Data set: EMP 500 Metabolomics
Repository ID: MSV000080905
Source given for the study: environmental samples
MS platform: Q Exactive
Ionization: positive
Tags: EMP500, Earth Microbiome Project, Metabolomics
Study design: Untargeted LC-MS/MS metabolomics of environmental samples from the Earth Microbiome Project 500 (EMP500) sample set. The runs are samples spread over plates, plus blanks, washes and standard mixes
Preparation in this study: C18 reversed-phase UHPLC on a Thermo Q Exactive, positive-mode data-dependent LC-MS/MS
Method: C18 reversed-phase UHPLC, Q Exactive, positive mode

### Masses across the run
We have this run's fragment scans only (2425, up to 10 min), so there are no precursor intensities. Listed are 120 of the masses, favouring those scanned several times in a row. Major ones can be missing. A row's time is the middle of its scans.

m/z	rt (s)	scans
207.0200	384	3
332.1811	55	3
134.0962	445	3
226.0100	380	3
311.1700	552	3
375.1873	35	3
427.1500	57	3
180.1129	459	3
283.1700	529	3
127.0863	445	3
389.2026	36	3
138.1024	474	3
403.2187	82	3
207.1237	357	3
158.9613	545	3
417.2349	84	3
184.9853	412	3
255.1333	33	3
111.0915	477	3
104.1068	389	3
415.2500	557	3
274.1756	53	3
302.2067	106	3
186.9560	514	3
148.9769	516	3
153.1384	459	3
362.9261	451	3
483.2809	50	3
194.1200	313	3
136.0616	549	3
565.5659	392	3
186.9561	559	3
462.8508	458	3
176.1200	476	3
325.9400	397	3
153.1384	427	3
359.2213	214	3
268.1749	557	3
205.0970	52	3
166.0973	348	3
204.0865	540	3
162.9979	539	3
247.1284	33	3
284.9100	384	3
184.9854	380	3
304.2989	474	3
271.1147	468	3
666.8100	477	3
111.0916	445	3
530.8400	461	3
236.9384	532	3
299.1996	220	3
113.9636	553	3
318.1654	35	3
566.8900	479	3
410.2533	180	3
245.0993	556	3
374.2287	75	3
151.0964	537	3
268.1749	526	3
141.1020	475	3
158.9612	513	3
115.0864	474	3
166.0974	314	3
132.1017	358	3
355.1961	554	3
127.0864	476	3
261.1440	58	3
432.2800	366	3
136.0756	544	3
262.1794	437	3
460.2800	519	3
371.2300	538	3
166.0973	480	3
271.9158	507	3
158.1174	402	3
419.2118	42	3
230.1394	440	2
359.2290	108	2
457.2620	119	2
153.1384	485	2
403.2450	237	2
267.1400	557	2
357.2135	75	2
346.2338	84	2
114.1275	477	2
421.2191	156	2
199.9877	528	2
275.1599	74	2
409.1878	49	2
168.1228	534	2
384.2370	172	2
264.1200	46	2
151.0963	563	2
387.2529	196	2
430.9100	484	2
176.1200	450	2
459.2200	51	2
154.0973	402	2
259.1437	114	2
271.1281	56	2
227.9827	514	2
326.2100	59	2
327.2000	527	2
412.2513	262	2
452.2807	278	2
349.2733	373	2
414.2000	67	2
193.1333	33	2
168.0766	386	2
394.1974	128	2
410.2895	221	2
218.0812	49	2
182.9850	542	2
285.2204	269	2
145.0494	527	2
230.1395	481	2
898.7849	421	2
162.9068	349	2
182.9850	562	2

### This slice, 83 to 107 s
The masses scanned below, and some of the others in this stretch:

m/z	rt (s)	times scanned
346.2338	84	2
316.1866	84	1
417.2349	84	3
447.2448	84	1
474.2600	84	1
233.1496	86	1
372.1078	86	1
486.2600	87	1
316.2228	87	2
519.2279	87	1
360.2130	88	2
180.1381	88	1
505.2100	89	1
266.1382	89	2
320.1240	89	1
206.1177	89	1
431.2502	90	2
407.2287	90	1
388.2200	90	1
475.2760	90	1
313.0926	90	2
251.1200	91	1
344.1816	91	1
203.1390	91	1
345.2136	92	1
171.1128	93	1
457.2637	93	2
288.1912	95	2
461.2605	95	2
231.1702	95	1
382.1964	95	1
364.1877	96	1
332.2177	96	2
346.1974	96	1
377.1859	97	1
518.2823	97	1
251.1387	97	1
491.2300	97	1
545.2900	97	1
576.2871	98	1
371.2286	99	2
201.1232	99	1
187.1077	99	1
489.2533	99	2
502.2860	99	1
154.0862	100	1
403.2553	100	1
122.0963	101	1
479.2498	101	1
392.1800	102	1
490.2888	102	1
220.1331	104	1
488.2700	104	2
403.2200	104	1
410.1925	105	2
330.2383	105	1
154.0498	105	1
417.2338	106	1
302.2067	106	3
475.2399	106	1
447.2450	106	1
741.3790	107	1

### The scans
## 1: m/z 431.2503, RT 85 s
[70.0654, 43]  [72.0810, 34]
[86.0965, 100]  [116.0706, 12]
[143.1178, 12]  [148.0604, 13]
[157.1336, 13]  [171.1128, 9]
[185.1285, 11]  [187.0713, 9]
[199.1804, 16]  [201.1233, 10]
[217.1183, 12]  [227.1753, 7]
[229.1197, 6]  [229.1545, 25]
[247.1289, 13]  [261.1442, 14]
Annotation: Fragments: 229.1545 C11H21N2O3+, 86.0965 C5H12N+, 72.0810 C4H10N+, 70.0654 C4H8N+. Ion formula probably C19H35N4O7+.

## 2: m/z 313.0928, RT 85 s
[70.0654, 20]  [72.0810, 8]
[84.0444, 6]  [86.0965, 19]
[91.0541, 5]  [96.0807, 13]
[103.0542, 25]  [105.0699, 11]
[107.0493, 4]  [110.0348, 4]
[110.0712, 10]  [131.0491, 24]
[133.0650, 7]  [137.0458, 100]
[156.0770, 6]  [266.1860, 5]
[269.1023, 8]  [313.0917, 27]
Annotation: Candidate ion formulas, none certain: C15H13N4O4+ 0.51. Top candidate: [M+H]+ of C15H12N4O4. Assuming C15H13N4O4+: fragment formulas: 269.1023 C14H13N4O2+, 137.0458 C5H5N4O+, 131.0491 C9H7O+, 110.0712 C5H8N3+, 105.0699 C8H9+, 103.0542 C8H7+. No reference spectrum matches.

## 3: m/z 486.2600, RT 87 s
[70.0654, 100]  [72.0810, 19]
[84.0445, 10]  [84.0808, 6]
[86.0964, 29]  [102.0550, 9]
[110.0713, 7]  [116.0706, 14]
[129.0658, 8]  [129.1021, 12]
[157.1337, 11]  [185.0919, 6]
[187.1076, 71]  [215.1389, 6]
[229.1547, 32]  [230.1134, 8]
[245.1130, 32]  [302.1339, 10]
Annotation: Fragments with one fitting formula: 129.1021 C6H13N2O+, 116.0706 C5H10NO2+, 86.0964 C5H12N+, 72.0810 C4H10N+, 70.0654 C4H8N+. Possible markers: 86.0964 (leucine or isoleucine immonium), 70.0654 (proline immonium). Candidate ion formulas, none certain: C26H36N3O6+ 0.09. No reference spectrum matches.

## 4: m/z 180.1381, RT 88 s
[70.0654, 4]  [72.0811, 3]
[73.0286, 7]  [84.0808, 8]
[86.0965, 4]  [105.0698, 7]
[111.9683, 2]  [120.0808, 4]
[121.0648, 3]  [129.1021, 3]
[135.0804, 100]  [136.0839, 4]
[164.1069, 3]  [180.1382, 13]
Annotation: Assigned ions: 135.0804 C9H11O+, 105.0698 C8H9+, 84.0808 C5H10N+. Ion formula C11H18NO+; adduct and structure open.

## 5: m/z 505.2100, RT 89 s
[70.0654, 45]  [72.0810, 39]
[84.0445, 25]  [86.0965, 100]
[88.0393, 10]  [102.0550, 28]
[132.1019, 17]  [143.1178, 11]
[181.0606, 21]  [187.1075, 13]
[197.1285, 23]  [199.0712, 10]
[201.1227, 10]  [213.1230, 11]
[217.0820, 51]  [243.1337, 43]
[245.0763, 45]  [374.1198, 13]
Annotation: Fragments with one fitting formula: 102.0550 C4H8NO2+, 86.0965 C5H12N+, 84.0445 C4H6NO+, 72.0810 C4H10N+, 70.0654 C4H8N+. Possible markers: 86.0965 (leucine or isoleucine immonium), 84.0445 (glutamate or glutamine fragment), 70.0654 (proline immonium). No formula scored well. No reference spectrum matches.

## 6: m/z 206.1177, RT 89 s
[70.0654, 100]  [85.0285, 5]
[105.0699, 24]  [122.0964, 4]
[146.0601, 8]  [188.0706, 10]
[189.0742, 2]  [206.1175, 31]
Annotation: Fragment formulas: 105.0699 C8H9+, 70.0654 C4H8N+. Likely formula C12H15NO2 ([M+H]+, ion C12H16NO2+).
Chance of each structure for C12H15NO2 [M+H]+: (3-methylphenyl) pyrrolidine-2-carboxylate, Cc1cccc(OC(=O)C2CCCN2)c1: 0.38; (4-methylphenyl) pyrrolidine-2-carboxylate, Cc1ccc(OC(=O)C2CCCN2)cc1: 0.08; not listed: 0.54

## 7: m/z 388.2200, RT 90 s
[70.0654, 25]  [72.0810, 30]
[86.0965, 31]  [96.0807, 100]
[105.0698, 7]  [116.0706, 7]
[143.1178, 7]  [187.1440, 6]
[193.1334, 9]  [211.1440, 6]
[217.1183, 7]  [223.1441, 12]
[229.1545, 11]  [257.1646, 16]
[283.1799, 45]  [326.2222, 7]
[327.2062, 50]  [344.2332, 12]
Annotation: Fragments with one fitting formula: 105.0698 C8H9+, 96.0807 C6H10N+, 86.0965 C5H12N+, 72.0810 C4H10N+, 70.0654 C4H8N+. Possible markers: 86.0965 (leucine or isoleucine immonium), 70.0654 (proline immonium). No formula scored well. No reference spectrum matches.

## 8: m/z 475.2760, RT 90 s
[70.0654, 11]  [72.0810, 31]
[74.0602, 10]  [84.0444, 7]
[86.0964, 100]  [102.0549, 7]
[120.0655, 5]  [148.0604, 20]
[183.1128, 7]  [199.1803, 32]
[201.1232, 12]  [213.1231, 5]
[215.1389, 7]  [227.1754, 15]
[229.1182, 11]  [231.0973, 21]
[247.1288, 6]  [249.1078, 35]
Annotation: Peaks explained: 249.1078 C9H17N2O6+, 231.0973 C9H15N2O5+, 199.1803 C11H23N2O+, 148.0604 C5H10NO4+, 86.0964 C5H12N+, 72.0810 C4H10N+. Likely formula C21H38N4O8 ([M+H]+, ion C21H39N4O8+).
Chance of each structure for C21H38N4O8 [M+H]+: CCC(C)C(N)C(=O)NC(CC(C)C)C(=O)NC(C(=O)NC(CCC(=O)O)C(=O)O)C(C)O: 0.14; CCC(C)C(N)C(=O)NC(C(=O)NC(C(=O)NC(CCC(=O)O)C(=O)O)C(C)O)C(C)CC (in silico): 0.08; CCC(C)C(NC(=O)C(N)CC(C)C)C(=O)NC(C(=O)NC(CCC(=O)O)C(=O)O)C(C)O (in silico): 0.03; not listed: 0.75

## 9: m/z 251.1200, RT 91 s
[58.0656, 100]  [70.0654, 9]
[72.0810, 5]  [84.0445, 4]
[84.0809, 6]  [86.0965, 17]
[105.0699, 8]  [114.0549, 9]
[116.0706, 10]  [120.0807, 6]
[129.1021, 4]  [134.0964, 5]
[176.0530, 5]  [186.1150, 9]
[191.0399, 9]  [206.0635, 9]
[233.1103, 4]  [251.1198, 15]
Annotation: Candidate ion formulas, none certain: C13H19N2OS+ 0.64. Top candidate: [M+H]+ of C13H18N2OS. Assuming C13H19N2OS+: fragments: 206.0635 C11H12NOS+, 120.0807 C8H10N+, 105.0699 C8H9+, 86.0965 C5H12N+, 70.0654 C4H8N+, 58.0656 C3H8N+. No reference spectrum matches.

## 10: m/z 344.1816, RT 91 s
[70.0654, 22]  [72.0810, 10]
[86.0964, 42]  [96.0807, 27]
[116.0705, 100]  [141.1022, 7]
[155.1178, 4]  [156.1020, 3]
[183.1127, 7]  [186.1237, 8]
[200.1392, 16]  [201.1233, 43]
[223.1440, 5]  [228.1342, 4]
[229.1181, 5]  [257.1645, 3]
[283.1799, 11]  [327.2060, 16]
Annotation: Assigned product ions: 201.1233 C9H17N2O3+, 116.0705 C5H10NO2+, 86.0964 C5H12N+. [M+H]+ of C15H25N3O6; a weak lead is Asp-Ile-Pro, CCC(C)C(NC(=O)C(N)CC(=O)O)C(=O)N1CCCC1C(=O)O or something close to it. Likely class: Carboxylic acids and derivatives.
Chance of each structure for C15H25N3O6 [M+H]+: Asp-Ile-Pro, CCC(C)C(NC(=O)C(N)CC(=O)O)C(=O)N1CCCC1C(=O)O: 0.50; Asp-Leu-Pro, CC(C)CC(NC(=O)C(N)CC(=O)O)C(=O)N1CCCC1C(=O)O: 0.05; not listed: 0.45

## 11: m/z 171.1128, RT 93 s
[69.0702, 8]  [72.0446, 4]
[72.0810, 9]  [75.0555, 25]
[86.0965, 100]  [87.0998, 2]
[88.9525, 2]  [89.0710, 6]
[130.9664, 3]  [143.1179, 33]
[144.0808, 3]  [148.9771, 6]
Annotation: Assigned product ions: 143.1179 C7H15N2O+, 89.0710 C3H9N2O+, 86.0965 C5H12N+, 75.0555 C2H7N2O+, 72.0810 C4H10N+, 69.0702 C5H9+. Ion formula C8H15N2O2+; adduct and structure open. Possibly formed in the source.

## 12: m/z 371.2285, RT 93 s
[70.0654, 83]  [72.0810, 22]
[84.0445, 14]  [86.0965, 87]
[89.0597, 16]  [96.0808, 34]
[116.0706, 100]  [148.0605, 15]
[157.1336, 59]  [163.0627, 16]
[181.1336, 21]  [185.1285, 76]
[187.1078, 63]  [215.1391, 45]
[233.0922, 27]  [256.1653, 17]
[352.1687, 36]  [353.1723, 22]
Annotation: Likely formula C17H30N4O5 ([M+H]+, ion C17H31N4O5+).
Chance of each structure for C17H30N4O5 [M+H]+: Ala-Leu-Ala-Pro, CC(C)CC(NC(=O)C(C)N)C(=O)NC(C)C(=O)N1CCCC1C(=O)O: 0.15; not listed: 0.85

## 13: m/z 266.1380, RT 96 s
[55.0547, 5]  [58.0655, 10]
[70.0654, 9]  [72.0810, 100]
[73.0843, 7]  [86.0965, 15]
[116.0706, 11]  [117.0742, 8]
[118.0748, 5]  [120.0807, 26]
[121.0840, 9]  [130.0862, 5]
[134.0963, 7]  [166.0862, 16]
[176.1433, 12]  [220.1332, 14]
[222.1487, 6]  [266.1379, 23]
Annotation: Assigned ions: 220.1332 C13H18NO2+, 176.1433 C12H18N+, 166.0862 C9H12NO2+, 120.0807 C8H10N+, 86.0965 C5H12N+, 72.0810 C4H10N+. Ion formula C14H20NO4+; adduct and structure open.

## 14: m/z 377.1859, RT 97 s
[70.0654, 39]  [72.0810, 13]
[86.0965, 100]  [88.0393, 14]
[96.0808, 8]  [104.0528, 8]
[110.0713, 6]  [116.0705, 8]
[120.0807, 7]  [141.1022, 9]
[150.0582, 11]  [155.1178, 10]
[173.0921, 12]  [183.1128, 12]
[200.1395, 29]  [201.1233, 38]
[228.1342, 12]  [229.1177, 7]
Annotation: Fragments with one fitting formula: 173.0921 C7H13N2O3+, 88.0393 C3H6NO2+, 86.0965 C5H12N+, 72.0810 C4H10N+, 70.0654 C4H8N+. Possible markers: 86.0965 (leucine or isoleucine immonium), 70.0654 (proline immonium). No formula scored well. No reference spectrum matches.

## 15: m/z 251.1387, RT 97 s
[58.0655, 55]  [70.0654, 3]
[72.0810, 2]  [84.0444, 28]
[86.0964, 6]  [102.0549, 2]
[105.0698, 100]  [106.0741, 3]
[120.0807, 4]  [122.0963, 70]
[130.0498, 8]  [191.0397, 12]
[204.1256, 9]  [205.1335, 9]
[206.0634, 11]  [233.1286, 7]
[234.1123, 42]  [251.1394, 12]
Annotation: Fragments: 122.0963 C8H12N+, 105.0698 C8H9+, 58.0655 C3H8N+. Likely formula C13H18N2O3 ([M+H]+, ion C13H19N2O3+). Likely class: Carboxylic acids and derivatives.
Chance of each structure for C13H18N2O3 [M+H]+: 2-amino-5-oxo-5-(2-phenylethylamino)pentanoic acid, NC(CCC(=O)NCCc1ccccc1)C(=O)O (in silico): 0.23; not listed: 0.77

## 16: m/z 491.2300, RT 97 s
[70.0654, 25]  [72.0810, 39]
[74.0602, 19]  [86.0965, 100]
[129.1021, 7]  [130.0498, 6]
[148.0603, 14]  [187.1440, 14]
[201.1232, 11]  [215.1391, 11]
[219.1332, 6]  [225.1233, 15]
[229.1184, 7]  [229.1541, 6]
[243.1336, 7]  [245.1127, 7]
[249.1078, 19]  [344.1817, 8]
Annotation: Fragments with one fitting formula: 129.1021 C6H13N2O+, 86.0965 C5H12N+, 74.0602 C3H8NO+, 72.0810 C4H10N+, 70.0654 C4H8N+. Possible markers: 86.0965 (leucine or isoleucine immonium), 70.0654 (proline immonium). No formula scored well. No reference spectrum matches.

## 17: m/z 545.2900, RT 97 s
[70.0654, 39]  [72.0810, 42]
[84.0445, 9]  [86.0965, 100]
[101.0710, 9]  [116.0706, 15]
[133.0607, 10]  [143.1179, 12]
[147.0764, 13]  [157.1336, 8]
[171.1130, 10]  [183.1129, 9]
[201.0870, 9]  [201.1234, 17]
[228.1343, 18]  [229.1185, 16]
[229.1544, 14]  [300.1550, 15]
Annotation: Ion formula probably C23H41N6O9+. A better scan would help confirm this.

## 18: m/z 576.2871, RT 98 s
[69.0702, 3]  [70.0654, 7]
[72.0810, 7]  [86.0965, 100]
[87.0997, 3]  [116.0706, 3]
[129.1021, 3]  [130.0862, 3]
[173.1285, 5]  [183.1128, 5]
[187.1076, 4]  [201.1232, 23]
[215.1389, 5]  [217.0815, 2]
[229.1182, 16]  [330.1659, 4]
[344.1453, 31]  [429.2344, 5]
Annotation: Fragments: 344.1453 C14H22N3O7+, 229.1182 C10H17N2O4+, 201.1232 C9H17N2O3+, 86.0965 C5H12N+. Likely formula C24H41N5O11 ([M+H]+, ion C24H42N5O11+).

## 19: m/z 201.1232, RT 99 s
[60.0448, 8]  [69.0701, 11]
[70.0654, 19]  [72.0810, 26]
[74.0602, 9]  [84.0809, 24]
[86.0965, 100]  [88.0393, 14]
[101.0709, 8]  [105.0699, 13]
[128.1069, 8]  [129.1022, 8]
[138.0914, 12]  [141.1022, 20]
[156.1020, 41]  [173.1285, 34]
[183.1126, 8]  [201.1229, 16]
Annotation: Assigned ions: 156.1020 C8H14NO2+, 86.0965 C5H12N+. Ion formula C9H17N2O3+; adduct and structure open. Likely class: Carboxylic acids and derivatives.

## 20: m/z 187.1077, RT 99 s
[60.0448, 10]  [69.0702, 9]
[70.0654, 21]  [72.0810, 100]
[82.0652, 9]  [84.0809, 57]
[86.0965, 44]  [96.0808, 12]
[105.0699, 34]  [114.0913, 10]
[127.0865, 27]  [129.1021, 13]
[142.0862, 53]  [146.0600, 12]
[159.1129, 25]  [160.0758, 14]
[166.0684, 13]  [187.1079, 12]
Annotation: Peaks explained: 84.0809 C5H10N+, 72.0810 C4H10N+. Ion formula probably C8H15N2O3+. Likely class: Carboxylic acids and derivatives.

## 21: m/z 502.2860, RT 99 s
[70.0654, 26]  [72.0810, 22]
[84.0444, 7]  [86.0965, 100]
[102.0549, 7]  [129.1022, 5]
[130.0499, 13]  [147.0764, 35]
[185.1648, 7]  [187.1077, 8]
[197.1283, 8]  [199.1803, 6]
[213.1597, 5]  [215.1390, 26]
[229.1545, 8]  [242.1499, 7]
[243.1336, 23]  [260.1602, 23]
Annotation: Fragment formulas: 147.0764 C5H11N2O3+, 86.0965 C5H12N+, 70.0654 C4H8N+. Likely formula C22H39N5O8 ([M+H]+, ion C22H40N5O8+).

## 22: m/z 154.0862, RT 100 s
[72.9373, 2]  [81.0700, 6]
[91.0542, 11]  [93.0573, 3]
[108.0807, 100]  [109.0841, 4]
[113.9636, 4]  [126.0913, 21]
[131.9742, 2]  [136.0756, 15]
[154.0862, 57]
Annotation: Assigned ions: 136.0756 C8H10NO+, 126.0913 C7H12NO+, 108.0807 C7H10N+, 91.0542 C7H7+. Ion formula C8H12NO2+; adduct and structure open.

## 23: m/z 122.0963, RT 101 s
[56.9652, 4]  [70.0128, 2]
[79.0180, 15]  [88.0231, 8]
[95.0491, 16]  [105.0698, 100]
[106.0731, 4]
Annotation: Ion formula C8H12N+; adduct and structure open.

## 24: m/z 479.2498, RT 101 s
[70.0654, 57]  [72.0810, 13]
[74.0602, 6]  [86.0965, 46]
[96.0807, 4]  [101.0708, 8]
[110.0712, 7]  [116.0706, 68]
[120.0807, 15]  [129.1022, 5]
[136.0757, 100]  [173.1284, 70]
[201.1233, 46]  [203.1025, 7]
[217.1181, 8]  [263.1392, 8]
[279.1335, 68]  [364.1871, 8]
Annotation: Likely formula C23H34N4O7 ([M+H]+, ion C23H35N4O7+).

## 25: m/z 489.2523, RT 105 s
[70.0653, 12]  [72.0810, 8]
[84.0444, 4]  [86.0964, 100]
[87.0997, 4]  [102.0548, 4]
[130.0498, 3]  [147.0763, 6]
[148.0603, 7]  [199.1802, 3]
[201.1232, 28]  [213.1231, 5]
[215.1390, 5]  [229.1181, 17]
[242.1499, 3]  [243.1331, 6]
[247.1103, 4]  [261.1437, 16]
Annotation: Ion formula C21H37N4O9+; adduct and structure open. Likely class: Polypeptides.

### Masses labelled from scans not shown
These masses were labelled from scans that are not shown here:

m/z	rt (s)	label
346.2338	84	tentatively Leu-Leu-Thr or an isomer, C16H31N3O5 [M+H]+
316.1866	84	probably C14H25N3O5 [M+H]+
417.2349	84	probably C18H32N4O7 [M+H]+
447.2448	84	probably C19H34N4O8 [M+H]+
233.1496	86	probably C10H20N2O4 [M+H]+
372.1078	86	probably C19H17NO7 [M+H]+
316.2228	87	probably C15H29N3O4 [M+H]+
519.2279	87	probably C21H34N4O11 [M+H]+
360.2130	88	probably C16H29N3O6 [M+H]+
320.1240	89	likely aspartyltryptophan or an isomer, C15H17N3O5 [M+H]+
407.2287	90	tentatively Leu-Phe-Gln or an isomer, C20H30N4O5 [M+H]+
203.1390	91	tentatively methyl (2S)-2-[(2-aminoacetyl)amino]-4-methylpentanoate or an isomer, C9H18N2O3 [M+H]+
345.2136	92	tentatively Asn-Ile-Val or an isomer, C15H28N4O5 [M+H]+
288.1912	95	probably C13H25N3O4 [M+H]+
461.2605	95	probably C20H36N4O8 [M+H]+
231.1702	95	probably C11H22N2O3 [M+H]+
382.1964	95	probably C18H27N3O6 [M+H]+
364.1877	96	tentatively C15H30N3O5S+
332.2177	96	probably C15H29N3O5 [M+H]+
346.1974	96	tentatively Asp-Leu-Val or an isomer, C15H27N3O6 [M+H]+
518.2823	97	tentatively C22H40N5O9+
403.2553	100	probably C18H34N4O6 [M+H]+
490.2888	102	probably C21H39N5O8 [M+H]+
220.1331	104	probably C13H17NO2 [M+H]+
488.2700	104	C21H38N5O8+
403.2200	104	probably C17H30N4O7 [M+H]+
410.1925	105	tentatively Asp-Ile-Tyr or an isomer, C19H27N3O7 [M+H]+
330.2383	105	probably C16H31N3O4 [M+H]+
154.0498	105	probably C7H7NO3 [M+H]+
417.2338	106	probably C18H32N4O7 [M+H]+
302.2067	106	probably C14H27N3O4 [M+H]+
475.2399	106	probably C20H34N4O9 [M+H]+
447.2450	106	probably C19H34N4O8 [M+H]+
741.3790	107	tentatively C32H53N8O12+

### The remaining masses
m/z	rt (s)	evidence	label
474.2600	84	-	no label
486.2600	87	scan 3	no label
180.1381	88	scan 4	C11H18NO+
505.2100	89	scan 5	no label
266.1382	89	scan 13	C14H20NO4+
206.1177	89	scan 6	probably C12H15NO2 [M+H]+
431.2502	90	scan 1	tentatively C19H35N4O7+
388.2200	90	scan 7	no label
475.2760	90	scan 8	probably C21H38N4O8 [M+H]+
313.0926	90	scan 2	no label
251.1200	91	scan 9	no label
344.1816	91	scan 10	tentatively Asp-Ile-Pro or an isomer, C15H25N3O6 [M+H]+
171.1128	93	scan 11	C8H15N2O2+
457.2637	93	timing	probably [M+H-H2O]+ of the molecule that gives 475.2760 (C21H38N4O8)
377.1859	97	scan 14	no label
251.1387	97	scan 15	probably C13H18N2O3 [M+H]+
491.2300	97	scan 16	no label
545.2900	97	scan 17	tentatively C23H41N6O9+
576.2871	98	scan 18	probably C24H41N5O11 [M+H]+
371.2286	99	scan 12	probably C17H30N4O5 [M+H]+
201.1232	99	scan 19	C9H17N2O3+
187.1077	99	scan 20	tentatively C8H15N2O3+
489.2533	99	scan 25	C21H37N4O9+
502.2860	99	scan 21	probably C22H39N5O8 [M+H]+
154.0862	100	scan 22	C8H12NO2+
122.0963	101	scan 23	C8H12N+
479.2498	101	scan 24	probably C23H34N4O7 [M+H]+
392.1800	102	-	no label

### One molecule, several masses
- At 90 s, 2 masses probably come from one molecule, C21H38N4O8: 475.2760 [M+H]+ and 457.2637 [M+H-H2O]+.